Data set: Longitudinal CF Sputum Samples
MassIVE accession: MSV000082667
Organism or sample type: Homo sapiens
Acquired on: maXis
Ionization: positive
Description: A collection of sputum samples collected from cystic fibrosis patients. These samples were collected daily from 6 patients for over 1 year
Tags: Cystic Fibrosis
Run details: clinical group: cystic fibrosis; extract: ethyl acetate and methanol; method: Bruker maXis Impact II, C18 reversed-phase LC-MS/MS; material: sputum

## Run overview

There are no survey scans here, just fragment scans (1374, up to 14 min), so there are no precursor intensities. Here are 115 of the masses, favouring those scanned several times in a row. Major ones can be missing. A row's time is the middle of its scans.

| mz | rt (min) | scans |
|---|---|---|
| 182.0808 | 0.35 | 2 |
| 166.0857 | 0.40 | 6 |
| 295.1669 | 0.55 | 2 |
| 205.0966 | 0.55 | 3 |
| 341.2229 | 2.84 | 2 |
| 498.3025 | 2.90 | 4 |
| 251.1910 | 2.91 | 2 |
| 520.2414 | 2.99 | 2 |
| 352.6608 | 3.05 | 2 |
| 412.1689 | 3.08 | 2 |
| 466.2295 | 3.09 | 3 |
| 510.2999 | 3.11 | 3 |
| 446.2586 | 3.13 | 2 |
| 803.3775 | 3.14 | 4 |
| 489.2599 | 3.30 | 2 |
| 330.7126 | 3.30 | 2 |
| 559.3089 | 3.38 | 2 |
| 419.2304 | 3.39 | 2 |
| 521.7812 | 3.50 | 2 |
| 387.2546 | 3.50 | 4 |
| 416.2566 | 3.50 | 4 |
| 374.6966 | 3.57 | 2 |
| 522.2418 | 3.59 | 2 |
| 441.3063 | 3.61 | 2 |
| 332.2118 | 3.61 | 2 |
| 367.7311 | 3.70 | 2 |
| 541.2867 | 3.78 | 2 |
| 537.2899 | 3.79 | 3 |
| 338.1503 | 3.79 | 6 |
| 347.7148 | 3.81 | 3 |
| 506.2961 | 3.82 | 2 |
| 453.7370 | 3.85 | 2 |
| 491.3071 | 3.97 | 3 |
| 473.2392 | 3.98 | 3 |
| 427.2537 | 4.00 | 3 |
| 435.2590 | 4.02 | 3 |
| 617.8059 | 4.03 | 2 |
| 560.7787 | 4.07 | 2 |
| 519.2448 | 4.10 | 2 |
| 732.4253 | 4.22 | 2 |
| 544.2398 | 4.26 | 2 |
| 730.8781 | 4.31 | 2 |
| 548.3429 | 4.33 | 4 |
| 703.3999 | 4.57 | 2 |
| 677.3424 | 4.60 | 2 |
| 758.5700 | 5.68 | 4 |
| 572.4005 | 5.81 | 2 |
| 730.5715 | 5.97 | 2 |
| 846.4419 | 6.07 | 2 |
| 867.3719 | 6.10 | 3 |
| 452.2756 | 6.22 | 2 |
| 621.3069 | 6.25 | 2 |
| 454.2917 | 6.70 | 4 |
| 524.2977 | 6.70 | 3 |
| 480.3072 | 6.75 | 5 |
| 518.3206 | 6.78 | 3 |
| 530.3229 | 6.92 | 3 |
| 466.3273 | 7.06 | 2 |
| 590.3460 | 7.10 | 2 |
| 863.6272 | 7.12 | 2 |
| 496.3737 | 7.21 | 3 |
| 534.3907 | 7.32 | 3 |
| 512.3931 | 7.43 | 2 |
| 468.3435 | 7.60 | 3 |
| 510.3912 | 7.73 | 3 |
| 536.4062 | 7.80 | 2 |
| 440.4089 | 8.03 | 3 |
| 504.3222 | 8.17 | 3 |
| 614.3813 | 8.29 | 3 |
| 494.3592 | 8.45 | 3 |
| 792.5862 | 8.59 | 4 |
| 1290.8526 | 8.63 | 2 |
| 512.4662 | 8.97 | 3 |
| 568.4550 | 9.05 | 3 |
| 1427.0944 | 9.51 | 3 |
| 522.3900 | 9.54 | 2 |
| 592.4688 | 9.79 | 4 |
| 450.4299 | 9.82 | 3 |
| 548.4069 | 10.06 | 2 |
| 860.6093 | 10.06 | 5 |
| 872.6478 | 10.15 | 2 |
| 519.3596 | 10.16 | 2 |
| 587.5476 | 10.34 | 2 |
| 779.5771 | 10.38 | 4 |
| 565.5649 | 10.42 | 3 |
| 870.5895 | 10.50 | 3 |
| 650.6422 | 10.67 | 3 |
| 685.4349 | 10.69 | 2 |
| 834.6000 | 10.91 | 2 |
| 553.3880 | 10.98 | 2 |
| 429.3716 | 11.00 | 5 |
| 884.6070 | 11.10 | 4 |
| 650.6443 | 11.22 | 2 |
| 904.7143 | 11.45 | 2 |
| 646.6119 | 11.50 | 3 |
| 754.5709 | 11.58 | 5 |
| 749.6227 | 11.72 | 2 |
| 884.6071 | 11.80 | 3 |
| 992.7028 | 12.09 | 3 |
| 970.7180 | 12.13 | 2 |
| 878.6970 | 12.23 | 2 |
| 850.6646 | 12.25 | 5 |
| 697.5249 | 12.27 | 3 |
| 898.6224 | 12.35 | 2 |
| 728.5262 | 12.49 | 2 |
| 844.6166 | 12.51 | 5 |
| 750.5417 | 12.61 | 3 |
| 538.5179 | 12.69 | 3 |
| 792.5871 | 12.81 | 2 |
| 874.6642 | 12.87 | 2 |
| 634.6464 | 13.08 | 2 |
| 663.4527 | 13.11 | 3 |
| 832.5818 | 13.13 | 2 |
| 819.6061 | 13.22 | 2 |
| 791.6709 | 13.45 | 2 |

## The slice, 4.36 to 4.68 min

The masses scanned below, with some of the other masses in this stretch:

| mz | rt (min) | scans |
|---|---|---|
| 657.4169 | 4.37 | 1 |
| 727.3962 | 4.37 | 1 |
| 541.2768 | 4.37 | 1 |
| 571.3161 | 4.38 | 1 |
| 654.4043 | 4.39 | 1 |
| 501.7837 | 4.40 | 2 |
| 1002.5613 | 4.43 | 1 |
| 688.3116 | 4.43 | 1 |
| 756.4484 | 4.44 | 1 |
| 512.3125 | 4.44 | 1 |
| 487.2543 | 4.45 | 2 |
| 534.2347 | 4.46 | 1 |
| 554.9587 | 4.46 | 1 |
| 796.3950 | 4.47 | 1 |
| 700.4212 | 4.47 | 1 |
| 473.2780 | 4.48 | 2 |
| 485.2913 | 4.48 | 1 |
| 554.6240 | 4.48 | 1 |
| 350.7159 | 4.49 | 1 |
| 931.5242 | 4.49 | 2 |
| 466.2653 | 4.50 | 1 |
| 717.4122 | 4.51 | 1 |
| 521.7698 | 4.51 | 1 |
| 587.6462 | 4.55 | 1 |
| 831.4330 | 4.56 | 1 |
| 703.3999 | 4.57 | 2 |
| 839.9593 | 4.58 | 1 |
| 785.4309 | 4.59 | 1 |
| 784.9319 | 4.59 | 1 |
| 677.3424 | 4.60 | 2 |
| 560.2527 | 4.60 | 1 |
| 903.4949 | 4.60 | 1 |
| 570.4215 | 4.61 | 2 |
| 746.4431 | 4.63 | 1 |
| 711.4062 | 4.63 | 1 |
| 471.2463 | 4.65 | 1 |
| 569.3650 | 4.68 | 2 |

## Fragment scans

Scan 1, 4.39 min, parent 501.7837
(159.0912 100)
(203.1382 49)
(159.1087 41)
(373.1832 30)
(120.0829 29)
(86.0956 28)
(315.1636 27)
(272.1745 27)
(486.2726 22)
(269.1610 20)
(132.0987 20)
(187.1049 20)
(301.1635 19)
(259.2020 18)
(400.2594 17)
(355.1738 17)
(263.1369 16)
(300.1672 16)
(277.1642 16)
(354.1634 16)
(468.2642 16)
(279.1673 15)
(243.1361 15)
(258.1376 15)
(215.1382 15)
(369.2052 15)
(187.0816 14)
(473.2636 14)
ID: Small ions: 159.0912 C10H11N2+, 86.0956 C5H12N+. No confident formula. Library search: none.

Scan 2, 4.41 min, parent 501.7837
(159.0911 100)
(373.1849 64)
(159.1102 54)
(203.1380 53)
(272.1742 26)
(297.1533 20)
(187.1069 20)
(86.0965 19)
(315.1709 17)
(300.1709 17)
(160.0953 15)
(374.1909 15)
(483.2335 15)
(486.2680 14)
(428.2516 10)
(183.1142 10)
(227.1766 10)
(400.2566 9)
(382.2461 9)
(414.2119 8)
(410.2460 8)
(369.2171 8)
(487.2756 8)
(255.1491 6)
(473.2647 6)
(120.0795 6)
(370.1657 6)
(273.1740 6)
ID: Small ions: 159.0911 C10H11N2+, 86.0965 C5H12N+. No confident formula. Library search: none.

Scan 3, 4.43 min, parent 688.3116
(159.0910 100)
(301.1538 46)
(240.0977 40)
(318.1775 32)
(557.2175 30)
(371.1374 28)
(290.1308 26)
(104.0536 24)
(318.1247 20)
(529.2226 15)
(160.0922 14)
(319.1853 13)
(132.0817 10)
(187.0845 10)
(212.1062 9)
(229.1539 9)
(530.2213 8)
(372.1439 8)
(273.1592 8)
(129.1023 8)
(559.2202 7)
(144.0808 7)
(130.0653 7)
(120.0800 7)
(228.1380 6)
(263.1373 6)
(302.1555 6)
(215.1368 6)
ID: Small ions: 159.0910 C10H11N2+, 144.0808 C10H10N+, 130.0653 C9H8N+, 129.1023 C6H13N2O+, 120.0800 C8H10N+. No confident formula. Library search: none.

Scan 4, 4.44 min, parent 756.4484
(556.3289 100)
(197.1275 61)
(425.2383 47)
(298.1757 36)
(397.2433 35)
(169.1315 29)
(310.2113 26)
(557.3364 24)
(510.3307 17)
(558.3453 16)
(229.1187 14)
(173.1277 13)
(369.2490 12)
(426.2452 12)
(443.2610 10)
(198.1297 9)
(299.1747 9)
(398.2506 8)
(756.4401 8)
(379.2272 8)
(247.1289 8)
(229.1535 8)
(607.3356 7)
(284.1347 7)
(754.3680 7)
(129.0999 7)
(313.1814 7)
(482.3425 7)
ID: Small ions: 173.1277 C8H17N2O2+. Formula candidates: C35H62N7O11+ 0.22. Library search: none.

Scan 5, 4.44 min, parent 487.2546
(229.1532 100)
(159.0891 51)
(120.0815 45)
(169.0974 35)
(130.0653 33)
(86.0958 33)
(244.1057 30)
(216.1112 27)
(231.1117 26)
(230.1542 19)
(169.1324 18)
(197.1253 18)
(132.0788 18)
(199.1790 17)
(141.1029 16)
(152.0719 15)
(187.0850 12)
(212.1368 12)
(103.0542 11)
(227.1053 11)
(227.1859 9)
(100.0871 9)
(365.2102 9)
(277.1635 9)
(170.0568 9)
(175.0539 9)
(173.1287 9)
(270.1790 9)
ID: Likely formula C25H34N4O6 ([M+H]+, ion C25H35N4O6+). This scan alone may not settle the call. Confidence 0.71.
Assigned peaks:
86.0958 C5H12N+
100.0871 C4H10N3+
103.0542 C8H7+
130.0653 C9H8N+
169.0974 C8H13N2O2+
169.1324 C9H17N2O+
173.1287 C8H17N2O2+
199.1790 C11H23N2O+
227.1053 C15H15O2+
227.1859 C11H23N4O+
229.1532 C11H21N2O3+
231.1117 C13H15N2O2+
277.1635 C13H25O6+

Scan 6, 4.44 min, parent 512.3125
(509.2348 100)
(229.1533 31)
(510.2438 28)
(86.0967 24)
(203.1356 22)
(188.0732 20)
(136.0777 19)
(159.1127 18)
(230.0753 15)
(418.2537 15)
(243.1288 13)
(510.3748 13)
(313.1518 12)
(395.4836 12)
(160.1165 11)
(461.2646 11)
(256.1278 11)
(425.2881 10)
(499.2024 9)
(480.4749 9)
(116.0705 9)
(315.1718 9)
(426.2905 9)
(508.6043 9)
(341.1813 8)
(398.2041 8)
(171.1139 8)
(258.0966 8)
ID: Small ions: 159.1127 C7H15N2O2+, 116.0705 C5H10NO2+, 86.0967 C5H12N+. No confident formula. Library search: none.

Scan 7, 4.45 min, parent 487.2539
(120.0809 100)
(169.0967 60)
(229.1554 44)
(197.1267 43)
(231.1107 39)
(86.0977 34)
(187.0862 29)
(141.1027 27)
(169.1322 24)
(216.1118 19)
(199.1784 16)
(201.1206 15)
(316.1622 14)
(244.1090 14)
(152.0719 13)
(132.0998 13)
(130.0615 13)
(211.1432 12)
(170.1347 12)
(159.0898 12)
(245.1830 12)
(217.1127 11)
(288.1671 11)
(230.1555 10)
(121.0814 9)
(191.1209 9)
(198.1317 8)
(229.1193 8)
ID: Ion formula probably C25H35N4O6+. Confidence 0.61.
Assigned peaks:
120.0809 C8H10N+
130.0615 C4H8N3O2+
141.1027 C7H13N2O+
169.0967 C8H13N2O2+
169.1322 C9H17N2O+
187.0862 C11H11N2O+
211.1432 C11H19N2O2+
216.1118 C12H14N3O+
244.1090 C15H16O3+•
316.1622 C14H24N2O6+•

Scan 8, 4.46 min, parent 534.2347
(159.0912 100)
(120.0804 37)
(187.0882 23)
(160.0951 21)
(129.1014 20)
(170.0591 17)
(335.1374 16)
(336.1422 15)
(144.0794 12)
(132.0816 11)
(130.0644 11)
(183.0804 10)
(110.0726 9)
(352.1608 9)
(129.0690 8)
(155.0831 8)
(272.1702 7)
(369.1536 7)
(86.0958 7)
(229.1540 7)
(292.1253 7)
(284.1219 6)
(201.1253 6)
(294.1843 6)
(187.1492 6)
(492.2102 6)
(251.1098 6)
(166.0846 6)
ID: Likely formula C28H31N5O6 ([M+H]+, ion C28H32N5O6+). This scan alone may not settle the call. Confidence 0.85.
Assigned peaks:
86.0958 C5H12N+
120.0804 C8H10N+
129.0690 C10H9+
129.1014 C6H13N2O+
130.0644 C9H8N+
144.0794 C10H10N+
159.0912 C10H11N2+
170.0591 C11H8NO+
183.0804 C13H11O+
229.1540 C11H21N2O3+
272.1702 C11H22N5O3+
292.1253 C9H18N5O6+
294.1843 C20H24NO+
335.1374 C20H19N2O3+
352.1608 C15H22N5O5+
369.1536 C19H21N4O4+
492.2102 C27H30N3O6+ (loss of CH2N2)
Candidates for C28H31N5O6 [M+H]+, with the chance of each:
CC(NC(=O)C1CCC(=O)N1)C(=O)NC(Cc1c[nH]c2ccccc12)C(=O)NC(Cc1ccccc1)C(=O)O (in silico) (0.13)
not listed (0.87)

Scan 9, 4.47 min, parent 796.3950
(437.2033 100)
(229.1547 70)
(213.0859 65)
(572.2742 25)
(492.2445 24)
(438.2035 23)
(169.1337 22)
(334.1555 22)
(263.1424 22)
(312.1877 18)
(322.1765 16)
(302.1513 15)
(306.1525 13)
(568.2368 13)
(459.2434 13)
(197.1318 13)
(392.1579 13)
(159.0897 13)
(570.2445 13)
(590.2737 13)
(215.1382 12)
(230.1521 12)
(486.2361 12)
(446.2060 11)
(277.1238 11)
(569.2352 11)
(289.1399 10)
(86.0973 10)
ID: Small ions: 169.1337 C9H17N2O+. No confident formula. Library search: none.

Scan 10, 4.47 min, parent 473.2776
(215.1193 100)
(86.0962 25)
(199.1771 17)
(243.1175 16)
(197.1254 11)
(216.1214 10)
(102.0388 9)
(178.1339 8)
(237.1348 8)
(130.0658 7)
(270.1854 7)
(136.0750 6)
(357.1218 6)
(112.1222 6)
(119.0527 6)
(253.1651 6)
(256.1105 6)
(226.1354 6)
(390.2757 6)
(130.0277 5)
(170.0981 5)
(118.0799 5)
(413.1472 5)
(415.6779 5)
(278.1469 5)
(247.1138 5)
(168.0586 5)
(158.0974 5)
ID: Small ions: 136.0750 C8H10NO+, 86.0962 C5H12N+. No confident formula. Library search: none.

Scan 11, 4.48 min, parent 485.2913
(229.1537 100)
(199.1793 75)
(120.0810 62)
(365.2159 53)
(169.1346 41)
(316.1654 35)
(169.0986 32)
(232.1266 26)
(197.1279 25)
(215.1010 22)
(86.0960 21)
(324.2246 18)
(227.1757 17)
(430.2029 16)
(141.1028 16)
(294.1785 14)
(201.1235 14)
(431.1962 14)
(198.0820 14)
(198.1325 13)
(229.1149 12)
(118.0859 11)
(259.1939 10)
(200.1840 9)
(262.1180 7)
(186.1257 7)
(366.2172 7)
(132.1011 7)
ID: Small ions: 120.0810 C8H10N+, 118.0859 C5H12NO2+, 86.0960 C5H12N+. No confident formula. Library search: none.

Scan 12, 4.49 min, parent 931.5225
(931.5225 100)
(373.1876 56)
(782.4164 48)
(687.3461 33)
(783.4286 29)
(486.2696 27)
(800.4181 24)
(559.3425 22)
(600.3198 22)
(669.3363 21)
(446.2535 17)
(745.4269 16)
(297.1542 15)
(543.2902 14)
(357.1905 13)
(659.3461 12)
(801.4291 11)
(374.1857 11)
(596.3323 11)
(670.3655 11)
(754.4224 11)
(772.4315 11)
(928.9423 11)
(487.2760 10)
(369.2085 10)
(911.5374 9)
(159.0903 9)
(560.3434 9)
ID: Likely formula C44H70N10O12 ([M+H]+, ion C44H71N10O12+). Confidence 0.75.
Assigned peaks:
159.0903 C10H11N2+
373.1876 C20H21N8+
600.3198 C22H46N7O12+
669.3363 C36H49N2O10+
772.4315 C37H58N9O9+
782.4164 C38H56N9O9+
800.4181 C39H58N7O11+
801.4291 C42H57N8O8+
931.5225 C44H71N10O12+ (precursor)

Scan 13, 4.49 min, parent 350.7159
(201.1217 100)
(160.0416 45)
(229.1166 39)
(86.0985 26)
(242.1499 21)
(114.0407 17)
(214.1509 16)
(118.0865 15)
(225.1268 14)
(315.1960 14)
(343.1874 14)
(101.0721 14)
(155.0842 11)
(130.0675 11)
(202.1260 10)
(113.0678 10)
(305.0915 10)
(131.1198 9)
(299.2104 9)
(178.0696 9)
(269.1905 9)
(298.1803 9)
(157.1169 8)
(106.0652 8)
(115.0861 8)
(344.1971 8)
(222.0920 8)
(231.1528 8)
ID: Small ions: 118.0865 C5H12NO2+, 115.0861 C5H11N2O+, 106.0652 C7H8N+. No confident formula. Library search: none.

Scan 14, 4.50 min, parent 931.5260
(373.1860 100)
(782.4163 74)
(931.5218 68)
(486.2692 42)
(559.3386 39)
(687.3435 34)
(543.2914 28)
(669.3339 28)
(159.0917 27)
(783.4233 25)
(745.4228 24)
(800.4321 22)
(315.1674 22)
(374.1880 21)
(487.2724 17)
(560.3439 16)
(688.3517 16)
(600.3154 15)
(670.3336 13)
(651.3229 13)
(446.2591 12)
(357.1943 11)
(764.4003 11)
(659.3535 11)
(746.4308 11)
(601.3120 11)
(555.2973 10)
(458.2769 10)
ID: Tentatively CC(C)CC(NC(=O)C(CC(C)C)NC(=O)C(CO)NC(=O)CNC(=O)CNC(=O)C(CC(C)C)NC(=O)C(Cc1c[nH]c2ccccc12)NC(=O)C(NC(=O)C(N)CO)C(C)C)C(=O)O or a related isomer (C44H70N10O12, [M+H]+). Confidence 0.50.
Assigned peaks:
159.0917 C10H11N2+
315.1674 C14H19N8O+
458.2769 C25H32N9+
600.3154 C33H46NO9+
687.3435 C32H47N8O9+
746.4308 C38H60N5O10+
782.4163 C38H56N9O9+
783.4233 C35H59N8O12+
931.5218 C44H71N10O12+ (precursor)

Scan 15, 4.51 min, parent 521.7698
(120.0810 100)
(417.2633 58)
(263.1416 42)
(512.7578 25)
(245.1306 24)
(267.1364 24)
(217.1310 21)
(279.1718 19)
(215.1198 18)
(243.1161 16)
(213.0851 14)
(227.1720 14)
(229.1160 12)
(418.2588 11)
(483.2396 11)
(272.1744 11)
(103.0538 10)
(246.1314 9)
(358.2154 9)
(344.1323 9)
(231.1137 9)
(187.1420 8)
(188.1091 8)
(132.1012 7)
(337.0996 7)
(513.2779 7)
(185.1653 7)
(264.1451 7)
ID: Small ions: 132.1012 C6H14NO2+, 120.0810 C8H10N+, 103.0538 C8H7+. No confident formula. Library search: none.

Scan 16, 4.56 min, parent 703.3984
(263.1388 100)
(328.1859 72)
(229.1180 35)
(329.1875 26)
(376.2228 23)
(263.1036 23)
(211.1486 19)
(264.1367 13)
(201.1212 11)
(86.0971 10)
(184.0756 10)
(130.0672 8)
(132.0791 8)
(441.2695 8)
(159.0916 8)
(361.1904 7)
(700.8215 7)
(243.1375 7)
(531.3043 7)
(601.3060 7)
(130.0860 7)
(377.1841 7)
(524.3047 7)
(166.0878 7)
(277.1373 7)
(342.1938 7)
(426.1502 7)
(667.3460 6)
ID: Ion formula probably C35H55N6O9+. This scan alone may not settle the call. Confidence 0.78.
Assigned peaks:
86.0971 C5H12N+
130.0860 C6H12NO2+
159.0916 C10H11N2+
243.1375 C16H19O2+
263.1036 C14H11N6+
263.1388 C14H19N2O3+
264.1367 C18H18NO+
328.1859 C15H26N3O5+
361.1904 C23H25N2O2+
376.2228 C20H30N3O4+
377.1841 C23H25N2O3+
426.1502 C18H24N3O9+
441.2695 C21H37N4O6+
524.3047 C25H42N5O7+
531.3043 C29H43N2O7+
Candidates for C35H54N6O9 [M+H]+, with the chance of each:
CCC(C)C(NC(=O)C(N)CC(=O)O)C(=O)NC(C(=O)NC(C(=O)NC(Cc1ccccc1)C(=O)N1CCCC1C(=O)O)C(C)C)C(C)CC (in silico) (0.07)
CCC(C)C(NC(=O)C(CC(=O)O)NC(=O)C(NC(=O)C(N)C(C)C)C(C)CC)C(=O)NC(Cc1ccccc1)C(=O)N1CCCC1C(=O)O (in silico) (0.05)
not listed (0.88)

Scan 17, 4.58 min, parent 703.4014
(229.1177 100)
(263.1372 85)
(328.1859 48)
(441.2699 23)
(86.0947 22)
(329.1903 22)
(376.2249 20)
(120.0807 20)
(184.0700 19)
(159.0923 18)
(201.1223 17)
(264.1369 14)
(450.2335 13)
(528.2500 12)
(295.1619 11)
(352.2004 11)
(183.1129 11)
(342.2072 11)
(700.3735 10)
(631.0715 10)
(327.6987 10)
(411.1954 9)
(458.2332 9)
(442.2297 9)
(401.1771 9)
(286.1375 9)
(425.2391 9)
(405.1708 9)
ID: Ion formula probably C35H55N6O9+. Confidence 0.80.
Assigned peaks:
120.0807 C8H10N+
183.1129 C9H15N2O2+
201.1223 C9H17N2O3+
229.1177 C10H17N2O4+
263.1372 C12H17N5O2+•
264.1369 C18H18NO+
328.1859 C15H26N3O5+
342.2072 C24H26N2+•
352.2004 C21H26N3O2+
401.1771 C15H25N6O7+
405.1708 C14H25N6O8+
425.2391 C20H33N4O6+
441.2699 C21H37N4O6+
450.2335 C21H32N5O6+
Candidates for C35H54N6O9 [M+H]+, with the chance of each:
CCC(C)C(NC(=O)C(N)CC(=O)O)C(=O)NC(C(=O)NC(C(=O)NC(Cc1ccccc1)C(=O)N1CCCC1C(=O)O)C(C)C)C(C)CC (in silico) (0.10)
CCC(C)C(NC(=O)C(CC(=O)O)NC(=O)C(NC(=O)C(N)C(C)C)C(C)CC)C(=O)NC(Cc1ccccc1)C(=O)N1CCCC1C(=O)O (in silico) (0.07)
not listed (0.83)

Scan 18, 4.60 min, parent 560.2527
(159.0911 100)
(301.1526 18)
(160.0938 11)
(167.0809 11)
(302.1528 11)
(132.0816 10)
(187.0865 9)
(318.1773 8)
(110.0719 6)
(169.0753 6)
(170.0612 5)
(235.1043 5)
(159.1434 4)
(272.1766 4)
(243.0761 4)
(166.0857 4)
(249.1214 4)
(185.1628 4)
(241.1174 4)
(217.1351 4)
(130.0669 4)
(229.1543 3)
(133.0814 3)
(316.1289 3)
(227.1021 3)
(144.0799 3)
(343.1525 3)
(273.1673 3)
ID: Likely formula C27H37N5O6S ([M+H]+, ion C27H38N5O6S+). Confidence 0.73.
Assigned peaks:
110.0719 C5H8N3+
159.0911 C10H11N2+
167.0809 C8H11N2O2+
187.0865 C11H11N2O+

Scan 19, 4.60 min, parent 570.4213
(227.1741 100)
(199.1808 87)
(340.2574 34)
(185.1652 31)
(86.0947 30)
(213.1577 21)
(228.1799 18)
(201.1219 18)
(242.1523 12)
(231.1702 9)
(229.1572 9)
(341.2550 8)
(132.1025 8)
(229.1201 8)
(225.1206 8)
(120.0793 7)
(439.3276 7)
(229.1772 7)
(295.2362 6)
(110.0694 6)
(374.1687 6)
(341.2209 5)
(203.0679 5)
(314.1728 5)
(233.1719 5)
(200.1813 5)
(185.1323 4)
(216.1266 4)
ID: Likely formula C29H55N5O6 ([M+H]+, ion C29H56N5O6+). Confidence 0.94.
Assigned peaks:
132.1025 C6H14NO2+
185.1323 C14H17+
185.1652 C10H21N2O+
199.1808 C11H23N2O+
227.1741 C12H23N2O2+
229.1572 C16H21O+
231.1702 C11H23N2O3+
295.2362 C17H31N2O2+
340.2574 C18H34N3O3+
439.3276 C23H43N4O4+

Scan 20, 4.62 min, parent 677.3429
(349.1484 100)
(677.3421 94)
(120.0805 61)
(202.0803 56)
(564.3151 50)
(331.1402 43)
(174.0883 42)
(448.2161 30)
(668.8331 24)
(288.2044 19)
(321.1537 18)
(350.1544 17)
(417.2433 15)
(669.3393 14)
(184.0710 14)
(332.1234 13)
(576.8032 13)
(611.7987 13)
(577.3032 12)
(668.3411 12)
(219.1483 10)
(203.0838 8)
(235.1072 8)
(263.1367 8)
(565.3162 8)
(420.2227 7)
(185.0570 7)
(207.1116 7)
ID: Small ions: 120.0805 C8H10N+. No confident formula. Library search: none.

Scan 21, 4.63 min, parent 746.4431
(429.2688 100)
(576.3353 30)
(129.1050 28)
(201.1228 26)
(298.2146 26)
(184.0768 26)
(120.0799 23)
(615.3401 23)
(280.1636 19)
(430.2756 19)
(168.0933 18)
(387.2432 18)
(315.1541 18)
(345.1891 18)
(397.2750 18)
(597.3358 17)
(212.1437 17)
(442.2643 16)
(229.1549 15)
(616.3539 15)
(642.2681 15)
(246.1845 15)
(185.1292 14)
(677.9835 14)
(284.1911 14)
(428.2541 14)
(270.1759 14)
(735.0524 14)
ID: Small ions: 120.0799 C8H10N+. No confident formula. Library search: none.

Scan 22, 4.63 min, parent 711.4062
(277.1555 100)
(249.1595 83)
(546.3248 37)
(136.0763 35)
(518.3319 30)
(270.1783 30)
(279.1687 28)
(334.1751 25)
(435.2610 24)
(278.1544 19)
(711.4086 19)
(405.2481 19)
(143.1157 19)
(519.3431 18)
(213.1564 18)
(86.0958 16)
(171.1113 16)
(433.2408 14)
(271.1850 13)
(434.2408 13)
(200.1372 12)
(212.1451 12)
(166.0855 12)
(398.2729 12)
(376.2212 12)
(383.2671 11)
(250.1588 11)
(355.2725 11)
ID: Likely formula C37H54N6O8 ([M+H]+, ion C37H55N6O8+). Confidence 0.95.
Assigned peaks:
86.0958 C5H12N+
166.0855 C9H12NO2+
249.1595 C14H21N2O2+
250.1588 C18H20N+
270.1783 C11H22N6O2+•
277.1555 C18H19N3+•
279.1687 C15H23N2O3+
334.1751 C17H24N3O4+
355.2725 C23H35N2O+
376.2212 C20H30N3O4+
398.2729 C18H40NO8+
518.3319 C27H44N5O5+
711.4086 C37H55N6O8+ (precursor)

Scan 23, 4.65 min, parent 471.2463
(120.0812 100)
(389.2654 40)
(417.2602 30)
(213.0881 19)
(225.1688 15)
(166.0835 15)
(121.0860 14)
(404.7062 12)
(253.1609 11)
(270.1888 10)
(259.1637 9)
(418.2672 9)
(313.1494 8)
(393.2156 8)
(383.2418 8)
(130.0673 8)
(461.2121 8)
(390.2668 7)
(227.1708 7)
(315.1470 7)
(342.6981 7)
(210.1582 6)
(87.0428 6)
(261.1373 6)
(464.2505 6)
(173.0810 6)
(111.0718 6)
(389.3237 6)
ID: Ion formula probably C24H36N2NaO6+. This scan alone may not settle the call. Confidence 0.71.
Assigned peaks:
120.0812 C8H10N+
166.0835 C7H13NNaO2+
173.0810 C8H13O4+
213.0881 C12H14NaO2+
259.1637 C12H23N2O4+
383.2418 C21H35O6+ (loss of C3HN2Na)
393.2156 C24H29N2O3+

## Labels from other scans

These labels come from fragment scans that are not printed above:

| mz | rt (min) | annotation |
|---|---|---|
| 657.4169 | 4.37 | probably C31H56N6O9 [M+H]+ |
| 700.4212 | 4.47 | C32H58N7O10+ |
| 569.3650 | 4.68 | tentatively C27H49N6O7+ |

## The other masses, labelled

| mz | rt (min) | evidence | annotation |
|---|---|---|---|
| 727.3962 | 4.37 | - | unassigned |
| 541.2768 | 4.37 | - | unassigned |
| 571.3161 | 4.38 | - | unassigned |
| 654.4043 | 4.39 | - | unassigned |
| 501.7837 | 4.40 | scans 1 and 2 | unassigned |
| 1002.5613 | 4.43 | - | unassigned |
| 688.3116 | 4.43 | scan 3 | unassigned |
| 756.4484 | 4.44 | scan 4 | unassigned |
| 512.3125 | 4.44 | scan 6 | unassigned |
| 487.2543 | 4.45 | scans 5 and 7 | probably C25H34N4O6 [M+H]+ |
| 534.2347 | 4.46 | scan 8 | probably C28H31N5O6 [M+H]+ |
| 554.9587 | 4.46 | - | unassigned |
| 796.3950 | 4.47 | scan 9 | unassigned |
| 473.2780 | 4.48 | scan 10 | unassigned |
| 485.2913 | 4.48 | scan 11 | unassigned |
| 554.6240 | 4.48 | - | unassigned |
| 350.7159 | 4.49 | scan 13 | unassigned |
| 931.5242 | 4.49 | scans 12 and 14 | tentatively CC(C)CC(NC(=O)C(CC(C)C)NC(=O)C(CO)NC(=O)CNC(=O)CNC(=O)C(CC(C)C)NC(=O)C(Cc1c[nH]c2ccccc12)NC(=O)C(NC(=O)C(N)CO)C(C)C)C(=O)O or an isomer, C44H70N10O12 [M+H]+ |
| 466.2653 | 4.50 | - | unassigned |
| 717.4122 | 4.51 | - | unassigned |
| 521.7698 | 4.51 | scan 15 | unassigned |
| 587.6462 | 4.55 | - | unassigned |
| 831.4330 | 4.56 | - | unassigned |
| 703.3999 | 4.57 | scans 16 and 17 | tentatively C35H55N6O9+ |
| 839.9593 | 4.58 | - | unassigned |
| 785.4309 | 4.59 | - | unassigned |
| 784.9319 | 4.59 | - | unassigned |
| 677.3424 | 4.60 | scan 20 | unassigned |
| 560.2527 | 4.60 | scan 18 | probably C27H37N5O6S [M+H]+ |
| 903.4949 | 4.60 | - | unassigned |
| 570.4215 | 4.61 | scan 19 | probably C29H55N5O6 [M+H]+ |
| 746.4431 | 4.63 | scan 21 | unassigned |
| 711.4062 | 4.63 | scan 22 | probably C37H54N6O8 [M+H]+ |
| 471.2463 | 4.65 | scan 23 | tentatively C24H36N2NaO6+ |